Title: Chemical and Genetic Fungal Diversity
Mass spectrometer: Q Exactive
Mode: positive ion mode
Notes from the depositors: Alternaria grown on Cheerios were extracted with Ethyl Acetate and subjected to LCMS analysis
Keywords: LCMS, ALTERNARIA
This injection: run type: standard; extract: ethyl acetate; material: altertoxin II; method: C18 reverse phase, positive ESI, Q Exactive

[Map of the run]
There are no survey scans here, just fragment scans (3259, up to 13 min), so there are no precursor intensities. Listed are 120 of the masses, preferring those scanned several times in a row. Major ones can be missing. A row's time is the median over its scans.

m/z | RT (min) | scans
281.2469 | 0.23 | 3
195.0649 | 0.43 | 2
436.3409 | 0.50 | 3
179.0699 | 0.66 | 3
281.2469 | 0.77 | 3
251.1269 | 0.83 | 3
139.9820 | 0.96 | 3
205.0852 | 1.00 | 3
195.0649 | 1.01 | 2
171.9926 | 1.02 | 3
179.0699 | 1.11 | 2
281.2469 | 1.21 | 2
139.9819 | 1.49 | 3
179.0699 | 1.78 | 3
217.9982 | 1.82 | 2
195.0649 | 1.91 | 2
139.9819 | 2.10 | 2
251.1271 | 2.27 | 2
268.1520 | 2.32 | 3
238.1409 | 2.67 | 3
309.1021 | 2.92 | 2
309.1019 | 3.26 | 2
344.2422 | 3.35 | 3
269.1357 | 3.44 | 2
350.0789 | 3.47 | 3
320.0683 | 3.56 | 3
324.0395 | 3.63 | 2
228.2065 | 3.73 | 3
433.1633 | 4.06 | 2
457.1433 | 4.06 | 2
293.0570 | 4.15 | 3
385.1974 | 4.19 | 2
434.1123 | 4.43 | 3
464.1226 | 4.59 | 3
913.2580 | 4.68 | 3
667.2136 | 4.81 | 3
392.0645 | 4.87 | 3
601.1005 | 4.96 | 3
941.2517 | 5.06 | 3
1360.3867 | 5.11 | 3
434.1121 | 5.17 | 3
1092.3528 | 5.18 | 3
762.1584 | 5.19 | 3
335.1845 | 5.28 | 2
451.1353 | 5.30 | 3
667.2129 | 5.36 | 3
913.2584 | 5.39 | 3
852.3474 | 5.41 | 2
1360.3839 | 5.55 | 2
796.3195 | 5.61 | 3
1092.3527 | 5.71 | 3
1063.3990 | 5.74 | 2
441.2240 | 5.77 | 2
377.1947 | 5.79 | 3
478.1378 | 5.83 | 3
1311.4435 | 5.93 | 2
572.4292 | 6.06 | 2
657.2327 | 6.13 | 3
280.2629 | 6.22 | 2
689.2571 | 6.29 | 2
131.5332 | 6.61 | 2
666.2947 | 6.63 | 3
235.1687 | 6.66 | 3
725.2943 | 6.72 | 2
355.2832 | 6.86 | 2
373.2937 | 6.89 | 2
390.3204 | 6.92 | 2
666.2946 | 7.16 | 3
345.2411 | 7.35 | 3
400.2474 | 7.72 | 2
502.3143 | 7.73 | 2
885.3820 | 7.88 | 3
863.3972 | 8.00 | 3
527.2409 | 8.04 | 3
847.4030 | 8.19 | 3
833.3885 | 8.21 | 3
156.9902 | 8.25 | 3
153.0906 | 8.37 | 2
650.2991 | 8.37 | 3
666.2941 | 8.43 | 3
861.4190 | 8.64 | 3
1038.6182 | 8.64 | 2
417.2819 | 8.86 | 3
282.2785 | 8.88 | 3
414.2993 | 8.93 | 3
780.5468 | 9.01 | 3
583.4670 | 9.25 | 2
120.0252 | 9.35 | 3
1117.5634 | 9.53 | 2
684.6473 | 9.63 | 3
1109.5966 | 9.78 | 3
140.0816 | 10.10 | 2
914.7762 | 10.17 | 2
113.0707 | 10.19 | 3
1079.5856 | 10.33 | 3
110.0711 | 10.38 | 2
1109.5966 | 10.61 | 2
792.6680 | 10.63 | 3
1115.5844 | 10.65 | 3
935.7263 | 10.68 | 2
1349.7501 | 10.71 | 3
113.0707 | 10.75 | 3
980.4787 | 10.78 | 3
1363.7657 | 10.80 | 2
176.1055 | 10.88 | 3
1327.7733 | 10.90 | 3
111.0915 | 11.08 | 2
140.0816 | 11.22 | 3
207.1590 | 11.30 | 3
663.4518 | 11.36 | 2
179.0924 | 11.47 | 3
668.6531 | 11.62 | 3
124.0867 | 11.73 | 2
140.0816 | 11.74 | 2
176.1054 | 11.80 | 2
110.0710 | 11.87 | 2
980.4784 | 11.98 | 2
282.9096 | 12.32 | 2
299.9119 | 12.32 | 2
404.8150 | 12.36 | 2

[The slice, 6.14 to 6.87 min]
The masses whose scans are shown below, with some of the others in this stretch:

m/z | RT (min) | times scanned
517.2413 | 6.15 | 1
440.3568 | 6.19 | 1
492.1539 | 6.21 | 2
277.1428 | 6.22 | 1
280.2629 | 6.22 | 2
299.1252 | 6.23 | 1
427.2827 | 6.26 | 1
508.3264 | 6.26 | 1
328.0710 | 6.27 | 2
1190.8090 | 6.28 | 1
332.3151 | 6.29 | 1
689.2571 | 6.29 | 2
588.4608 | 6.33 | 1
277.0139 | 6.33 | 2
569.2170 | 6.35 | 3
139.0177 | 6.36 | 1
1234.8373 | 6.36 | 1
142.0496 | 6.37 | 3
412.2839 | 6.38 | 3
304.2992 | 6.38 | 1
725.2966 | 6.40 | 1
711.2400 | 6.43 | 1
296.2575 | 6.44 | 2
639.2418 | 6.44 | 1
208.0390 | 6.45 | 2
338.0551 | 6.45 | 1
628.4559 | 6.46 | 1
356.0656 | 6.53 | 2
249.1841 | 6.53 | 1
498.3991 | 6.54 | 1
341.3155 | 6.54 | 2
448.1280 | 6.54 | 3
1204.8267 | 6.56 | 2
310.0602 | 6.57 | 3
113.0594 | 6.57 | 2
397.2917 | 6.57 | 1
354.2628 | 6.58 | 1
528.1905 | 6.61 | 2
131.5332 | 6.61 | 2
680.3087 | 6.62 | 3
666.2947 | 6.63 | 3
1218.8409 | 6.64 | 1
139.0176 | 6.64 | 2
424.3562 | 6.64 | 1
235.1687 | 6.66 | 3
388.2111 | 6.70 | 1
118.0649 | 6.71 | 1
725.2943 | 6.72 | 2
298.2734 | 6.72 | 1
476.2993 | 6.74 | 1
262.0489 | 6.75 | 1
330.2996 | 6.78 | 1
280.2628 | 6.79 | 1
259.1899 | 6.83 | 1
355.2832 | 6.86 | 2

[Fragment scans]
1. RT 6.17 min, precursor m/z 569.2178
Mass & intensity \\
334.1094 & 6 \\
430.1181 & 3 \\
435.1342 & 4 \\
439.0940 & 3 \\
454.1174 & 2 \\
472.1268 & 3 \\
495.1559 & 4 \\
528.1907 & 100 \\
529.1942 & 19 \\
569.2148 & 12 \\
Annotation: Tentative composition C31H27FN8NaO+. Another ion of the same compound would help confirm this.
Assigned peaks: m/z 334.1094 C18H13FN5O+ | m/z 528.1907 C29H24FN7NaO+ (C2H3N lost) | m/z 569.2148 precursor

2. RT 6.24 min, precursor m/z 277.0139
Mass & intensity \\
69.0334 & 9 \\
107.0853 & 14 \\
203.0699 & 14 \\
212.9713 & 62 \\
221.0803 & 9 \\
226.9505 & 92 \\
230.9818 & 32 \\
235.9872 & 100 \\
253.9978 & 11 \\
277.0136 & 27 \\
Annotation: Reads as inorganic or metal-containing ion.

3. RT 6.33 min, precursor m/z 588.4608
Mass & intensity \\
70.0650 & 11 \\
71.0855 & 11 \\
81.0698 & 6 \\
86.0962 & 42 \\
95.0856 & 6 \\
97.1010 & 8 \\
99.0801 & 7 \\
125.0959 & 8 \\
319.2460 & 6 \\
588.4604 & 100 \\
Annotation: Tentative composition C36H62NO5+.
Assigned peaks: m/z 70.0650 C4H8N+ | m/z 71.0855 C5H11+ | m/z 81.0698 C6H9+ | m/z 86.0962 C5H12N+ | m/z 95.0856 C7H11+ | m/z 97.1010 C7H13+ | m/z 99.0801 C6H11O+ | m/z 125.0959 C8H13O+ | m/z 319.2460 C17H35O5+ | m/z 588.4604 precursor

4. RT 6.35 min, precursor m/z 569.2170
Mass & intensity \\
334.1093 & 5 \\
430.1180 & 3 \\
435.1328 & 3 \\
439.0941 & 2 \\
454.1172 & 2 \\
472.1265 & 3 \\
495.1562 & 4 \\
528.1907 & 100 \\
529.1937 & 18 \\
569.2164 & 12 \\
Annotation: Tentative composition C31H27FN8NaO+. Another ion of the same compound would help confirm this.
Assigned peaks: m/z 528.1907 C29H24FN7NaO+ (C2H3N lost) | m/z 569.2164 precursor

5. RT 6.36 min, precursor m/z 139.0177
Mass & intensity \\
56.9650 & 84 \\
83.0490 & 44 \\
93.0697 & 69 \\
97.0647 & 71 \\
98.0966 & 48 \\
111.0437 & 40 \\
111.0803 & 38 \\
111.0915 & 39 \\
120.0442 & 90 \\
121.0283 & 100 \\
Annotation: Probably not a sample metabolite as such: calcium adduct ion, CaC4H7N2O+. A better scan would help confirm this.

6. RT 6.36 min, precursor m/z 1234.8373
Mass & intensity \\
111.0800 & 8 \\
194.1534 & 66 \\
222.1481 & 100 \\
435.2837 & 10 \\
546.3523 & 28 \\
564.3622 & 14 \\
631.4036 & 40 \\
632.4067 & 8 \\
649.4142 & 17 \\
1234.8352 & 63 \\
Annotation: Likely formula C62H111N11O14 ([M+H]+, ion C62H112N11O14+).
Assigned peaks: m/z 111.0800 C7H11O+ | m/z 194.1534 C12H20NO+ | m/z 222.1481 C13H20NO2+ | m/z 435.2837 C24H39N2O5+ | m/z 1234.8352 precursor
Ranked candidates for C62H111N11O14 [M+H]+: CCC(=O)CC(O)CC(C)CC(NC(=O)C1CC(C)CN1C(=O)C=CC(C)CC)C(=O)NC(C(=O)NC(C)(C)C(=O)NC(CC(C)C)C(=O)NC(CC(C)C)C(=O)NC(C)(C)C(=O)NC(C)(C)C(=O)NCCC(=O)NC(C)CCCON)C(O)C(C)C: 12% | Leucinostatin K, CCC(=O)CC(O)CC(C)CC(NC(=O)C1CC(C)CN1C(=O)C=CC(C)CC)C(=O)NC(C(=O)NC(C)(C)C(=O)NC(CC(C)C)C(=O)NC(CC(C)C)C(=O)NC(C)(C)C(=O)NC(C)(C)C(=O)NCCC(=O)NC(C)C[N+](C)(C)[O-])C(O)C(C)C: 6% | none of these: 82%

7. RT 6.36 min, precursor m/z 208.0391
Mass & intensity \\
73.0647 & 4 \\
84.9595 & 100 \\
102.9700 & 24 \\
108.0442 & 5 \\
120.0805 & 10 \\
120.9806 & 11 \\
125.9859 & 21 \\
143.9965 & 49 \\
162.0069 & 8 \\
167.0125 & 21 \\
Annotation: Probably not a sample metabolite as such: calcium adduct ion, CaC7H10N3O2+. A better scan would help confirm this.

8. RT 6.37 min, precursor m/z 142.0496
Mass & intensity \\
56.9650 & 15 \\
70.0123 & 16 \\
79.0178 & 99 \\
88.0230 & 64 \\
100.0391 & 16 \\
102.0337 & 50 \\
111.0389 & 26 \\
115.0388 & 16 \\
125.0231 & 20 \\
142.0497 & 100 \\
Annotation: Tentative composition C6H8NO3+.

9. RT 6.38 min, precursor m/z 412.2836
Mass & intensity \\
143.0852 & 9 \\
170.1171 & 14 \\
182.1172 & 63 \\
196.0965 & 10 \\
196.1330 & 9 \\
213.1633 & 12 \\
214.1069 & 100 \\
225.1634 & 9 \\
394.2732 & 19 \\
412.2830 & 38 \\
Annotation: Composition C26H38NO3+; not identified further.
Assigned peaks: m/z 143.0852 C11H11+ | m/z 170.1171 C9H16NO2+ | m/z 182.1172 C10H16NO2+ | m/z 196.0965 C10H14NO3+ | m/z 196.1330 C11H18NO2+ | m/z 213.1633 C16H21+ (C10H17NO3 lost) | m/z 225.1634 C17H21+ (C9H17NO3 lost) | m/z 394.2732 C26H36NO2+ (H2O lost) | m/z 412.2830 precursor

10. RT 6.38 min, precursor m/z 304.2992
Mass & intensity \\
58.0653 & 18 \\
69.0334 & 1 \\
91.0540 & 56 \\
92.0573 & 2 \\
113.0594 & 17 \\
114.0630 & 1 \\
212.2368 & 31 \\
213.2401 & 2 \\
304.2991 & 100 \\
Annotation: [M]+ of C21H38N: Benzododecinium, CCCCCCCCCCCC[N+](C)(C)Cc1ccccc1, or an isomer much like it.
Assigned peaks: m/z 58.0653 C3H8N+ | m/z 91.0540 C7H7+ | m/z 212.2368 C14H30N+ (C7H8 lost) | m/z 304.2991 precursor

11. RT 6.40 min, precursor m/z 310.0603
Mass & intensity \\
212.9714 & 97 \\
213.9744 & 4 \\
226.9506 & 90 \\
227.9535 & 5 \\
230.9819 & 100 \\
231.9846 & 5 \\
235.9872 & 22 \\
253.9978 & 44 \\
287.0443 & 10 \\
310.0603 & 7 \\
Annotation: Reads as inorganic or metal-containing ion.

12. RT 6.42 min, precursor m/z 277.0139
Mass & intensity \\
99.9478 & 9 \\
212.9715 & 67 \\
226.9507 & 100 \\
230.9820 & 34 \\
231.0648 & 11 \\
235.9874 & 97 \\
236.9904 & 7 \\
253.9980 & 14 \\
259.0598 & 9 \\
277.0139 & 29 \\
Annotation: Reads as inorganic or metal-containing ion.

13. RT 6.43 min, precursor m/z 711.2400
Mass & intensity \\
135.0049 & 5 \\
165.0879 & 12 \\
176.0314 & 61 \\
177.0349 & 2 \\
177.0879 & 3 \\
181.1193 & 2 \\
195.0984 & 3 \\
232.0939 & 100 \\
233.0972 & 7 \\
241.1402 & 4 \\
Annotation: Tentative composition C38H40NaO12+.
Assigned peaks: m/z 135.0049 C5H4NaO3+ | m/z 165.0879 C8H14NaO2+

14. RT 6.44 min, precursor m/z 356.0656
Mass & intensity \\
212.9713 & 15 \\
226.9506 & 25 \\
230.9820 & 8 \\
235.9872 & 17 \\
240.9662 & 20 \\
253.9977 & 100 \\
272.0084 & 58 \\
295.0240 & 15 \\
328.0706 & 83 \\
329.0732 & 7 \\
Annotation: Mass differences fit CO to 328.0706.

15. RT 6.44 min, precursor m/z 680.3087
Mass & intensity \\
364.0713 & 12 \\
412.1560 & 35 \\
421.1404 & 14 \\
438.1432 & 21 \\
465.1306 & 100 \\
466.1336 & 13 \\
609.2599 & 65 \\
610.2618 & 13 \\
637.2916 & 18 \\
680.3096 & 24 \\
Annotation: Formula candidates: C34H50NO11S+ 0.15.

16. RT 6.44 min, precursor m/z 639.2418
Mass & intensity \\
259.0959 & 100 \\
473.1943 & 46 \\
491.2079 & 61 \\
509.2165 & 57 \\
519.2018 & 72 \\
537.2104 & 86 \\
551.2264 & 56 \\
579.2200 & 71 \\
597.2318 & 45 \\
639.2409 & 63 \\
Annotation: [M+H]+ of C34H38O12; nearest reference CC(=O)OC1(C)C(=O)C2=COC3(C=C2C(=C2C(=O)C(C)(OC(C)=O)C(=O)C4=COC5(CCCC(C)O5)CC42)C1=O)CCCC(C)O3, or a close isomer.
Assigned peaks: m/z 259.0959 C15H15O4+ | m/z 473.1943 C29H29O6+ (C5H10O6 lost) | m/z 509.2165 C29H33O8+ (C5H6O4 lost) | m/z 519.2018 C30H31O8+ (C4H8O4 lost) | m/z 537.2104 C30H33O9+ (C4H6O3 lost) | m/z 551.2264 C31H35O9+ (C3H4O3 lost) | m/z 579.2200 C32H35O10+ (C2H4O2 lost) | m/z 597.2318 C32H37O11+ (C2H2O lost) | m/z 639.2409 precursor

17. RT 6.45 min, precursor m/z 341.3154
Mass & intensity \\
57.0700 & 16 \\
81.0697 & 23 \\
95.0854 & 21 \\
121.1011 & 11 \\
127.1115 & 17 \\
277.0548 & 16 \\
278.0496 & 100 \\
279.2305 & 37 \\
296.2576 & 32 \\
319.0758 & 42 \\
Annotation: Tentative composition C20H41N2O2+. Another ion of the same compound would help confirm this. Much of the strong signal is not assigned to this ion.

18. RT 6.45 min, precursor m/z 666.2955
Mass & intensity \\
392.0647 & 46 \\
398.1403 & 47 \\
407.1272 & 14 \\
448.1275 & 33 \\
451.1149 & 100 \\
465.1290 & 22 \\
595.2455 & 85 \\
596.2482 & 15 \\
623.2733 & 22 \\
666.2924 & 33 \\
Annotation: Formula candidates: C30H52NO11S2+ 0.10.

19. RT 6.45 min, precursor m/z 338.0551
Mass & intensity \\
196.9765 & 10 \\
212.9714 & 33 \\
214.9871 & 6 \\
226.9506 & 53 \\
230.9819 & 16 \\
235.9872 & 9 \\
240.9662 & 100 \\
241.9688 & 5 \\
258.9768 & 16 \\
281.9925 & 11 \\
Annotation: Reads as inorganic or metal-containing ion.

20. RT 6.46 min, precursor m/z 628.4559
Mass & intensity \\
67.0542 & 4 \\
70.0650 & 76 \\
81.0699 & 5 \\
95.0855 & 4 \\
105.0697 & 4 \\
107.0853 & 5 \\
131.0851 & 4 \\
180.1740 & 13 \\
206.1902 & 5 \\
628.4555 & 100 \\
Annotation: Formula candidates: C38H62NO6+ 0.81. Assuming C38H62NO6+: assigned ions: 206.1902 C14H24N+, 180.1740 C12H22N+, 131.0851 C10H11+, 107.0853 C8H11+, 105.0697 C8H9+, 95.0855 C7H11+, 81.0699 C6H9+, 67.0542 C5H7+.

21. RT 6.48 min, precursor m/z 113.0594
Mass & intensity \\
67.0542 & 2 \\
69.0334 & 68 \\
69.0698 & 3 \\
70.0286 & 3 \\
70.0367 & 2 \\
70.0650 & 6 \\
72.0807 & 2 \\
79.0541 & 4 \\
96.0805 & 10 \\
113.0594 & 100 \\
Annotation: [M+H-H2O]+ of C6H10O3; best candidate, uncertain: (Hydroxyethyl)methacrylate, C=C(C)C(=O)OCCO.
Assigned peaks: m/z 69.0334 C4H5O+ (C2H4O lost) | m/z 69.0698 C5H9+ (CO2 lost) | m/z 113.0594 precursor
Ranked candidates for C6H10O3 [M+H-H2O]+: (Hydroxyethyl)methacrylate, C=C(C)C(=O)OCCO: 67% | none of these: 33%

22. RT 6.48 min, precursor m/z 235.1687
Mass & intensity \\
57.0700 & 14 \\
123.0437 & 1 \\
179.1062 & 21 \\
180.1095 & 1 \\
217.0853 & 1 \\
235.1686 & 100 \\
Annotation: [M+H]+ of C15H22O2, probably 3,5-Ditert-butyl-4-hydroxybenzaldehyde, CC(C)(C)c1cc(C=O)cc(C(C)(C)C)c1O.
Assigned peaks: m/z 57.0700 C4H9+ (*C(C)(C)C) | m/z 123.0437 C7H7O2+ (C8H16 lost) | m/z 179.1062 C11H15O2+ (*c1cc(C=O)cc(C(C)(C)C)c1O) | m/z 235.1686 precursor
Ranked candidates for C15H22O2 [M+H]+: 3,5-Ditert-butyl-4-hydroxybenzaldehyde, CC(C)(C)c1cc(C=O)cc(C(C)(C)C)c1O: 88% | 3,5-Di-tert-butylsalicylaldehyde, CC(C)(C)c1cc(C=O)c(O)c(C(C)(C)C)c1: 6% | none of these: 6%

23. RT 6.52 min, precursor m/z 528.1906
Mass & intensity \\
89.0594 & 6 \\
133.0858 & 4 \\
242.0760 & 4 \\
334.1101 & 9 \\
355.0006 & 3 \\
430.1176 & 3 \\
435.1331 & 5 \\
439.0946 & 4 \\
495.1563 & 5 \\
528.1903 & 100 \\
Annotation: [M+Na]+ of C29H24FN7O; best candidate, uncertain: Adavivint, CC(C)CC(=O)Nc1cncc(-c2ccc3[nH]nc(-c4nc5c(-c6cccc(F)c6)cncc5[nH]4)c3c2)c1. A better scan would help confirm this.
Assigned peaks: m/z 242.0760 C8H9N7NaO+ | m/z 334.1101 C18H13FN5O+ (C11H11N2Na lost) | m/z 430.1176 C23H14FN7Na+ (C6H10O lost) | m/z 439.0946 C26H13FN4NaO+ (C3H11N3 lost) | m/z 528.1903 precursor
Ranked candidates for C29H24FN7O [M+Na]+: Adavivint, CC(C)CC(=O)Nc1cncc(-c2ccc3[nH]nc(-c4nc5c(-c6cccc(F)c6)cncc5[nH]4)c3c2)c1: 57% | none of these: 43%

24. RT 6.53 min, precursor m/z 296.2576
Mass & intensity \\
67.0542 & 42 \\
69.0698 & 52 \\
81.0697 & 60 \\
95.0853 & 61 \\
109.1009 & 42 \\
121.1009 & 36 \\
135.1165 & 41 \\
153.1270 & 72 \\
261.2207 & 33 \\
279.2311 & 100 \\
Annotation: Composition C18H34NO2+; not identified further.
Assigned peaks: m/z 67.0542 C5H7+ | m/z 69.0698 C5H9+ | m/z 81.0697 C6H9+ | m/z 95.0853 C7H11+ | m/z 109.1009 C8H13+ (C10H21NO2 lost) | m/z 121.1009 C9H13+ (C9H21NO2 lost) | m/z 135.1165 C10H15+ (C8H19NO2 lost) | m/z 153.1270 C10H17O+ (C8H17NO lost) | m/z 261.2207 C18H29O+ (H2O + NH3 lost) | m/z 279.2311 C18H31O2+ (NH3 lost)

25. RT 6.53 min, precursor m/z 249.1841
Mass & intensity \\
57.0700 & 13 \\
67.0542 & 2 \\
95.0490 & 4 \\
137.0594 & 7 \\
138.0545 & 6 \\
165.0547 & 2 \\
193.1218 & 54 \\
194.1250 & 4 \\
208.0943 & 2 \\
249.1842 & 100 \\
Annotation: [M+H]+ of C16H24O2, probably 3',5'-Bis(tert-butyl)-4'-hydroxyacetophenone, CC(=O)c1cc(C(C)(C)C)c(O)c(C(C)(C)C)c1.
Assigned peaks: m/z 57.0700 C4H9+ (*C(C)(C)C) | m/z 95.0490 C6H7O+ (C10H18O lost) | m/z 137.0594 C8H9O2+ (C8H16 lost) | m/z 193.1218 C12H17O2+ (*c1cc(C(C)=O)cc(C(C)(C)C)c1O) | m/z 249.1842 precursor
Ranked candidates for C16H24O2 [M+H]+: 3',5'-Bis(tert-butyl)-4'-hydroxyacetophenone, CC(=O)c1cc(C(C)(C)C)c(O)c(C(C)(C)C)c1: 73% | 1-(3,5-ditert-butyl-2-hydroxyphenyl)ethanone, CC(=O)c1cc(C(C)(C)C)cc(C(C)(C)C)c1O: 3% | 7-tert-butyl-2,2,8-trimethyl-3,4-dihydrochromen-6-ol, Cc1c2c(cc(O)c1C(C)(C)C)CCC(C)(C)O2: 3% | none of these: 21%

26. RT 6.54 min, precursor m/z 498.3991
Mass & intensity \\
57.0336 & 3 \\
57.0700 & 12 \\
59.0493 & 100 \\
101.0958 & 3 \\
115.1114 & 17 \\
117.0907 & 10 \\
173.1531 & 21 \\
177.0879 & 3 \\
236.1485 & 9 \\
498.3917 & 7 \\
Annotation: Likely formula C25H52O8 ([M+NH4]+, ion C25H56NO8+). Likely class: Organooxygen compounds.
Assigned peaks: m/z 57.0700 C4H9+ | m/z 59.0493 C3H7O+ | m/z 115.1114 C7H15O+ | m/z 117.0907 C6H13O2+ | m/z 173.1531 C10H21O2+ | m/z 236.1485 C10H22NO5+
Ranked candidates for C25H52O8 [M+NH4]+: CCCCOCC(C)OCC(C)OCC(C)OCC(C)OCC(C)OCC(C)OCC(C)O: 25% | CCCCOC(C)COC(C)COC(C)COC(C)COC(C)COC(C)COC(C)CO: 7% | none of these: 68%

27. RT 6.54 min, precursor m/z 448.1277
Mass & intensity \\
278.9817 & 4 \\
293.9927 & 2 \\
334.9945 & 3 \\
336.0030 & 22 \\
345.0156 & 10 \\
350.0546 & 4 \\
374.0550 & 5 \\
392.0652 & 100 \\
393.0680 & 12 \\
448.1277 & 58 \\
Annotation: Reads as metal adduct ion.

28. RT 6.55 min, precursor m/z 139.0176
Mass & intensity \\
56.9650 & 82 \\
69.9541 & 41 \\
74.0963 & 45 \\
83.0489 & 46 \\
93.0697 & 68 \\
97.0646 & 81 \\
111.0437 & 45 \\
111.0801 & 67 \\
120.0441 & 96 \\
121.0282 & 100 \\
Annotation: Probably not a sample metabolite as such: calcium adduct ion, CaC4H7N2O+. A better scan would help confirm this.

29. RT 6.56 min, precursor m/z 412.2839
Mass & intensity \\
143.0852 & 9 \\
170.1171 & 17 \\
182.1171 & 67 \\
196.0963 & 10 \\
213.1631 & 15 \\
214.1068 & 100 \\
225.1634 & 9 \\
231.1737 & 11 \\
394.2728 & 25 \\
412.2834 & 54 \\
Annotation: Composition C26H38NO3+; not identified further.
Assigned peaks: m/z 143.0852 C11H11+ | m/z 170.1171 C9H16NO2+ | m/z 182.1171 C10H16NO2+ | m/z 196.0963 C10H14NO3+ | m/z 213.1631 C16H21+ (C10H17NO3 lost) | m/z 225.1634 C17H21+ (C9H17NO3 lost) | m/z 231.1737 C16H23O+ (C10H15NO2 lost) | m/z 394.2728 C26H36NO2+ (H2O lost) | m/z 412.2834 precursor

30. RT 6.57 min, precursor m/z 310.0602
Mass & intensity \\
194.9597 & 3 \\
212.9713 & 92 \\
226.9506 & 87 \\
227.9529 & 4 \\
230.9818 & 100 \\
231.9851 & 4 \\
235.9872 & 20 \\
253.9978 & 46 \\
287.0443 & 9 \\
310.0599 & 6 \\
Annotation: Reads as inorganic or metal-containing ion.

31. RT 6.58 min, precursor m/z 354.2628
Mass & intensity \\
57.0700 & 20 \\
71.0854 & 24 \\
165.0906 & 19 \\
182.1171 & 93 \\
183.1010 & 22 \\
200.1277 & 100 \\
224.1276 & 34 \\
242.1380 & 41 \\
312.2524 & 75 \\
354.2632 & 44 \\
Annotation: Composition C20H36NO4+; not identified further.
Assigned peaks: m/z 57.0700 C4H9+ | m/z 71.0854 C5H11+ | m/z 165.0906 C10H13O2+ (C10H23NO2 lost) | m/z 182.1171 C10H16NO2+ (C10H20O2 lost) | m/z 183.1010 C10H15O3+ (C10H21NO lost) | m/z 200.1277 C10H18NO3+ (C10H18O lost) | m/z 224.1276 C12H18NO3+ (C8H18O lost) | m/z 242.1380 C12H20NO4+ (C8H16 lost) | m/z 312.2524 C18H34NO3+ (C2H2O lost) | m/z 354.2632 precursor

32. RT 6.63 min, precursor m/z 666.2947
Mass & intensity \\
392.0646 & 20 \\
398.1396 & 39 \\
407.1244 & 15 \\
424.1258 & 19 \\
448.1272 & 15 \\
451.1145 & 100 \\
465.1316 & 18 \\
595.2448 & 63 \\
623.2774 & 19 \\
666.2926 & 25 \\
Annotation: Unknown.

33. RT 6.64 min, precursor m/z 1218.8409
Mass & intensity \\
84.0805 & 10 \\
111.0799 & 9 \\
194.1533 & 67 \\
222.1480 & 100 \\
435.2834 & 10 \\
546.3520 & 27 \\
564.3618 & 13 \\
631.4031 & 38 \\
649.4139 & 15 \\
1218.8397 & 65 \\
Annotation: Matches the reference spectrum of Leucinostatin A. Formula C62H111N11O13, ion [M+H]+, structure CCC(=O)CC(O)CC(C)CC(NC(=O)C1CC(C)CN1C(=O)C=CC(C)CC)C(=O)NC(C(=O)NC(C)(C)C(=O)NC(CC(C)C)C(=O)NC(CC(C)C)C(=O)NC(C)(C)C(=O)NC(C)(C)C(=O)NCCC(=O)NC(C)CN(C)C)C(O)C(C)C. Regioisomers cannot be ruled out by MS2.
Assigned peaks: m/z 111.0799 C7H11O+ | m/z 194.1533 C12H20NO+ | m/z 222.1480 C13H20NO2+ | m/z 1218.8397 precursor

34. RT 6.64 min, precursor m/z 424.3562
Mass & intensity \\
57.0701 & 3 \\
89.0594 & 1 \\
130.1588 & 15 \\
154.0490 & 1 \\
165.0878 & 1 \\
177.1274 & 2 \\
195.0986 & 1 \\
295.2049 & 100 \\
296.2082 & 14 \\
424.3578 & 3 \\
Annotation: Composition C29H46NO+; not identified further.
Assigned peaks: m/z 130.1588 C8H20N+ | m/z 295.2049 C21H27O+ (C8H19N lost) | m/z 424.3578 precursor
Ranked candidates for C29H45NO [M+H]+: CC(C)(C)c1cc(C(c2ccccc2)N(C(C)(C)C)C(C)(C)C)c(O)c(C(C)(C)C)c1 (in silico): 8% | 2,6-ditert-butyl-4-[(dibutylamino)-phenylmethyl]phenol, CCCCN(CCCC)C(c1ccccc1)c1cc(C(C)(C)C)c(O)c(C(C)(C)C)c1: 6% | none of these: 86%

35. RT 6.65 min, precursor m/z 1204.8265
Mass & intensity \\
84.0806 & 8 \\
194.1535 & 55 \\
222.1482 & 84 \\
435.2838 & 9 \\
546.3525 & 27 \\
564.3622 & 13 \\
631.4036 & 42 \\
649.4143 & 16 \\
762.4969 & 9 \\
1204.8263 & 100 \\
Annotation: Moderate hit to Leucinostatin B, CCC(=O)CC(O)CC(C)CC(NC(=O)C1CC(C)CN1C(=O)C=CC(C)CC)C(=O)NC(C(=O)NC(C)(C)C(=O)NC(CC(C)C)C(=O)NC(CC(C)C)C(=O)NC(C)(C)C(=O)NC(C)(C)C(=O)NCCC(=O)NC(C)CNC)C(O)C(C)C; C61H109N11O13 as [M+H]+. The formula is firmer than the structure.
Assigned peaks: m/z 84.0806 C5H10N+ | m/z 194.1535 C12H20NO+ | m/z 222.1482 C13H20NO2+ | m/z 435.2838 C24H39N2O5+ | m/z 1204.8263 precursor

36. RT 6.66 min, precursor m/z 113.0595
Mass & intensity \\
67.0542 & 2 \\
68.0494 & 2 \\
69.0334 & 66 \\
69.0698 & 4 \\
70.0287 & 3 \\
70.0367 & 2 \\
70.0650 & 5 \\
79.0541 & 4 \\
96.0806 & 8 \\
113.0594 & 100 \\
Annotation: [M+H-H2O]+ of C6H10O3; best candidate, uncertain: (Hydroxyethyl)methacrylate, C=C(C)C(=O)OCCO.
Assigned peaks: m/z 69.0334 C4H5O+ (C2H4O lost) | m/z 69.0698 C5H9+ (CO2 lost) | m/z 113.0594 precursor
Ranked candidates for C6H10O3 [M+H-H2O]+: (Hydroxyethyl)methacrylate, C=C(C)C(=O)OCCO: 67% | none of these: 33%

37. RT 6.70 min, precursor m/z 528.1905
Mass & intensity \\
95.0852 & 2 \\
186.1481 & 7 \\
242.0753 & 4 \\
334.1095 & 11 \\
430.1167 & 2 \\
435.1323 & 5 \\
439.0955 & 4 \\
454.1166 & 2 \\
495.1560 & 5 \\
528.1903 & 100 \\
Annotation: [M+Na]+ of C29H24FN7O; best candidate, uncertain: Adavivint, CC(C)CC(=O)Nc1cncc(-c2ccc3[nH]nc(-c4nc5c(-c6cccc(F)c6)cncc5[nH]4)c3c2)c1. A better scan would help confirm this.
Assigned peaks: m/z 95.0852 C7H11+ | m/z 242.0753 C8H9N7NaO+ | m/z 334.1095 C18H13FN5O+ (C11H11N2Na lost) | m/z 430.1167 C23H14FN7Na+ (C6H10O lost) | m/z 439.0955 C26H13FN4NaO+ (C3H11N3 lost) | m/z 454.1166 C25H14FN7Na+ (C4H10O lost) | m/z 528.1903 precursor
Ranked candidates for C29H24FN7O [M+Na]+: Adavivint, CC(C)CC(=O)Nc1cncc(-c2ccc3[nH]nc(-c4nc5c(-c6cccc(F)c6)cncc5[nH]4)c3c2)c1: 57% | none of these: 43%

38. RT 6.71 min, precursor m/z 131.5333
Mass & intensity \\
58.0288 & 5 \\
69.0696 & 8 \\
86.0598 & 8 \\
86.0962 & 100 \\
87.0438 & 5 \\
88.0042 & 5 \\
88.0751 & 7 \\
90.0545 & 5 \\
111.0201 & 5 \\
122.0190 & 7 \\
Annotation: Not annotated.

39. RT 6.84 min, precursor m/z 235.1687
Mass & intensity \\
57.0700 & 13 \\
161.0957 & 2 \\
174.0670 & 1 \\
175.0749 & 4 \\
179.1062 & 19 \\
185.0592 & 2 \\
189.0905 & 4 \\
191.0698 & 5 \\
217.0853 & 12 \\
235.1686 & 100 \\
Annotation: Likely formula C15H22O2 ([M+H]+, ion C15H23O2+).
Assigned peaks: m/z 57.0700 C4H9+ (C11H14O2 lost) | m/z 161.0957 C11H13O+ (C4H10O lost) | m/z 179.1062 C11H15O2+ (C4H8 lost) | m/z 235.1686 precursor
Ranked candidates for C15H22O2 [M+H]+: 3,5-Ditert-butyl-4-hydroxybenzaldehyde, CC(C)(C)c1cc(C=O)cc(C(C)(C)C)c1O: 38% | 3,5-Di-tert-butylsalicylaldehyde, CC(C)(C)c1cc(C=O)c(O)c(C(C)(C)C)c1: 19% | 3,5-Di-tert-butylbenzoic acid, CC(C)(C)c1cc(C(=O)O)cc(C(C)(C)C)c1: 4% | none of these: 39%

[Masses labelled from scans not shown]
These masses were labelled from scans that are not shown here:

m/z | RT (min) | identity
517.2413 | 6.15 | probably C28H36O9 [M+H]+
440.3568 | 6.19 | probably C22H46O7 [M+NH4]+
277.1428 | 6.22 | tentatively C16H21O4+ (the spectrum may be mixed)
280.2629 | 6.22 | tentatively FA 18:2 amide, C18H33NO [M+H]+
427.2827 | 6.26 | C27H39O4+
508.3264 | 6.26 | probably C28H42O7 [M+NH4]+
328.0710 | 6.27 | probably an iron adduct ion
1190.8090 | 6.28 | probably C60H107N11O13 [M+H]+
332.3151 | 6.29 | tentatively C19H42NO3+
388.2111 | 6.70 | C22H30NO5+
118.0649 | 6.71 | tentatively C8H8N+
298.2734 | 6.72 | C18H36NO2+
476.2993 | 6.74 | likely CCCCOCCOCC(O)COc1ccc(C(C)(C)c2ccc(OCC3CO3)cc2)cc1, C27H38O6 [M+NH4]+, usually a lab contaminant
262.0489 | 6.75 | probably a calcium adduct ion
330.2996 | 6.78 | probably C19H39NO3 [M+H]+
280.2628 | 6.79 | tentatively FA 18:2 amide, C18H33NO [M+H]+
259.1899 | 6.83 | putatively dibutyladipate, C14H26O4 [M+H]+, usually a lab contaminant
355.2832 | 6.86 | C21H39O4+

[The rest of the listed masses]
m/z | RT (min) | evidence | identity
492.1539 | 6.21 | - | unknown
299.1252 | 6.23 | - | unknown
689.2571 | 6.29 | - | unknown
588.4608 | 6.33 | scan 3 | tentatively C36H62NO5+
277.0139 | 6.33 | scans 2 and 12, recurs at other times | probably an inorganic or metal-containing ion (perhaps background, or a peak's tail)
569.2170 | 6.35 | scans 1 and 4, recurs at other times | tentatively C31H27FN8NaO+ (perhaps background, or a peak's tail)
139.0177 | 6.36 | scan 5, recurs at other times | probably a calcium adduct ion (perhaps background, or a peak's tail)
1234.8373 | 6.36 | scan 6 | probably C62H111N11O14 [M+H]+
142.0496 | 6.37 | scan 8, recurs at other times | tentatively C6H8NO3+ (perhaps background, or a peak's tail)
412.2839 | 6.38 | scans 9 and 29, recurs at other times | C26H38NO3+ (perhaps background, or a peak's tail)
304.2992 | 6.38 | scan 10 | Benzododecinium or an isomer, C21H38N [M]+, usually a lab contaminant
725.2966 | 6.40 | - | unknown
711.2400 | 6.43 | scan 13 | tentatively C38H40NaO12+
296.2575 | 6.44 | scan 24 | C18H34NO2+
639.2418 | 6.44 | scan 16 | tentatively CC(=O)OC1(C)C(=O)C2=COC3(C=C2C(=C2C(=O)C(C)(OC(C)=O)C(=O)C4=COC5(CCCC(C)O5)CC42)C1=O)CCCC(C)O3 or an isomer, C34H38O12 [M+H]+
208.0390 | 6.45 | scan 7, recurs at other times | probably a calcium adduct ion (perhaps background, or a peak's tail)
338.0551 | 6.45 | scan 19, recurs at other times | probably an inorganic or metal-containing ion (perhaps background, or a peak's tail)
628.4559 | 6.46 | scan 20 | unknown
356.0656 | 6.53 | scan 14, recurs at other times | unknown (perhaps background, or a peak's tail)
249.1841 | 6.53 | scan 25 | likely 3',5'-Bis(tert-butyl)-4'-hydroxyacetophenone, C16H24O2 [M+H]+, usually a lab contaminant
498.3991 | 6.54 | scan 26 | probably C25H52O8 [M+NH4]+
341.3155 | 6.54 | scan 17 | tentatively C20H41N2O2+ (the spectrum may be mixed)
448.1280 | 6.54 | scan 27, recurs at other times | probably a metal adduct ion (perhaps background, or a peak's tail)
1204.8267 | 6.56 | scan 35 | tentatively Leucinostatin B or an isomer, C61H109N11O13 [M+H]+
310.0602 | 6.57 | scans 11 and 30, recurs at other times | probably an inorganic or metal-containing ion (perhaps background, or a peak's tail)
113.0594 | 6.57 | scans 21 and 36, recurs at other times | tentatively (Hydroxyethyl)methacrylate, C6H10O3 [M+H-H2O]+, usually a lab contaminant (perhaps background, or a peak's tail)
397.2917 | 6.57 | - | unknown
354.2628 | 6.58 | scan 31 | C20H36NO4+
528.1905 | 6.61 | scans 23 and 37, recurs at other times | tentatively Adavivint, C29H24FN7O [M+Na]+ (perhaps background, or a peak's tail)
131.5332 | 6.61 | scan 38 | unknown
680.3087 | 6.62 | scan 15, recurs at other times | unknown (perhaps background, or a peak's tail)
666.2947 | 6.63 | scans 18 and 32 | unknown
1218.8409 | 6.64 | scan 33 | putatively Leucinostatin A or an isomer, C62H111N11O13 [M+H]+
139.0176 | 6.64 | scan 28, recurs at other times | probably a calcium adduct ion (perhaps background, or a peak's tail)
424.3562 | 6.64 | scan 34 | C29H46NO+
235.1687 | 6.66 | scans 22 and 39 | likely 3,5-Ditert-butyl-4-hydroxybenzaldehyde, C15H22O2 [M+H]+, usually a lab contaminant
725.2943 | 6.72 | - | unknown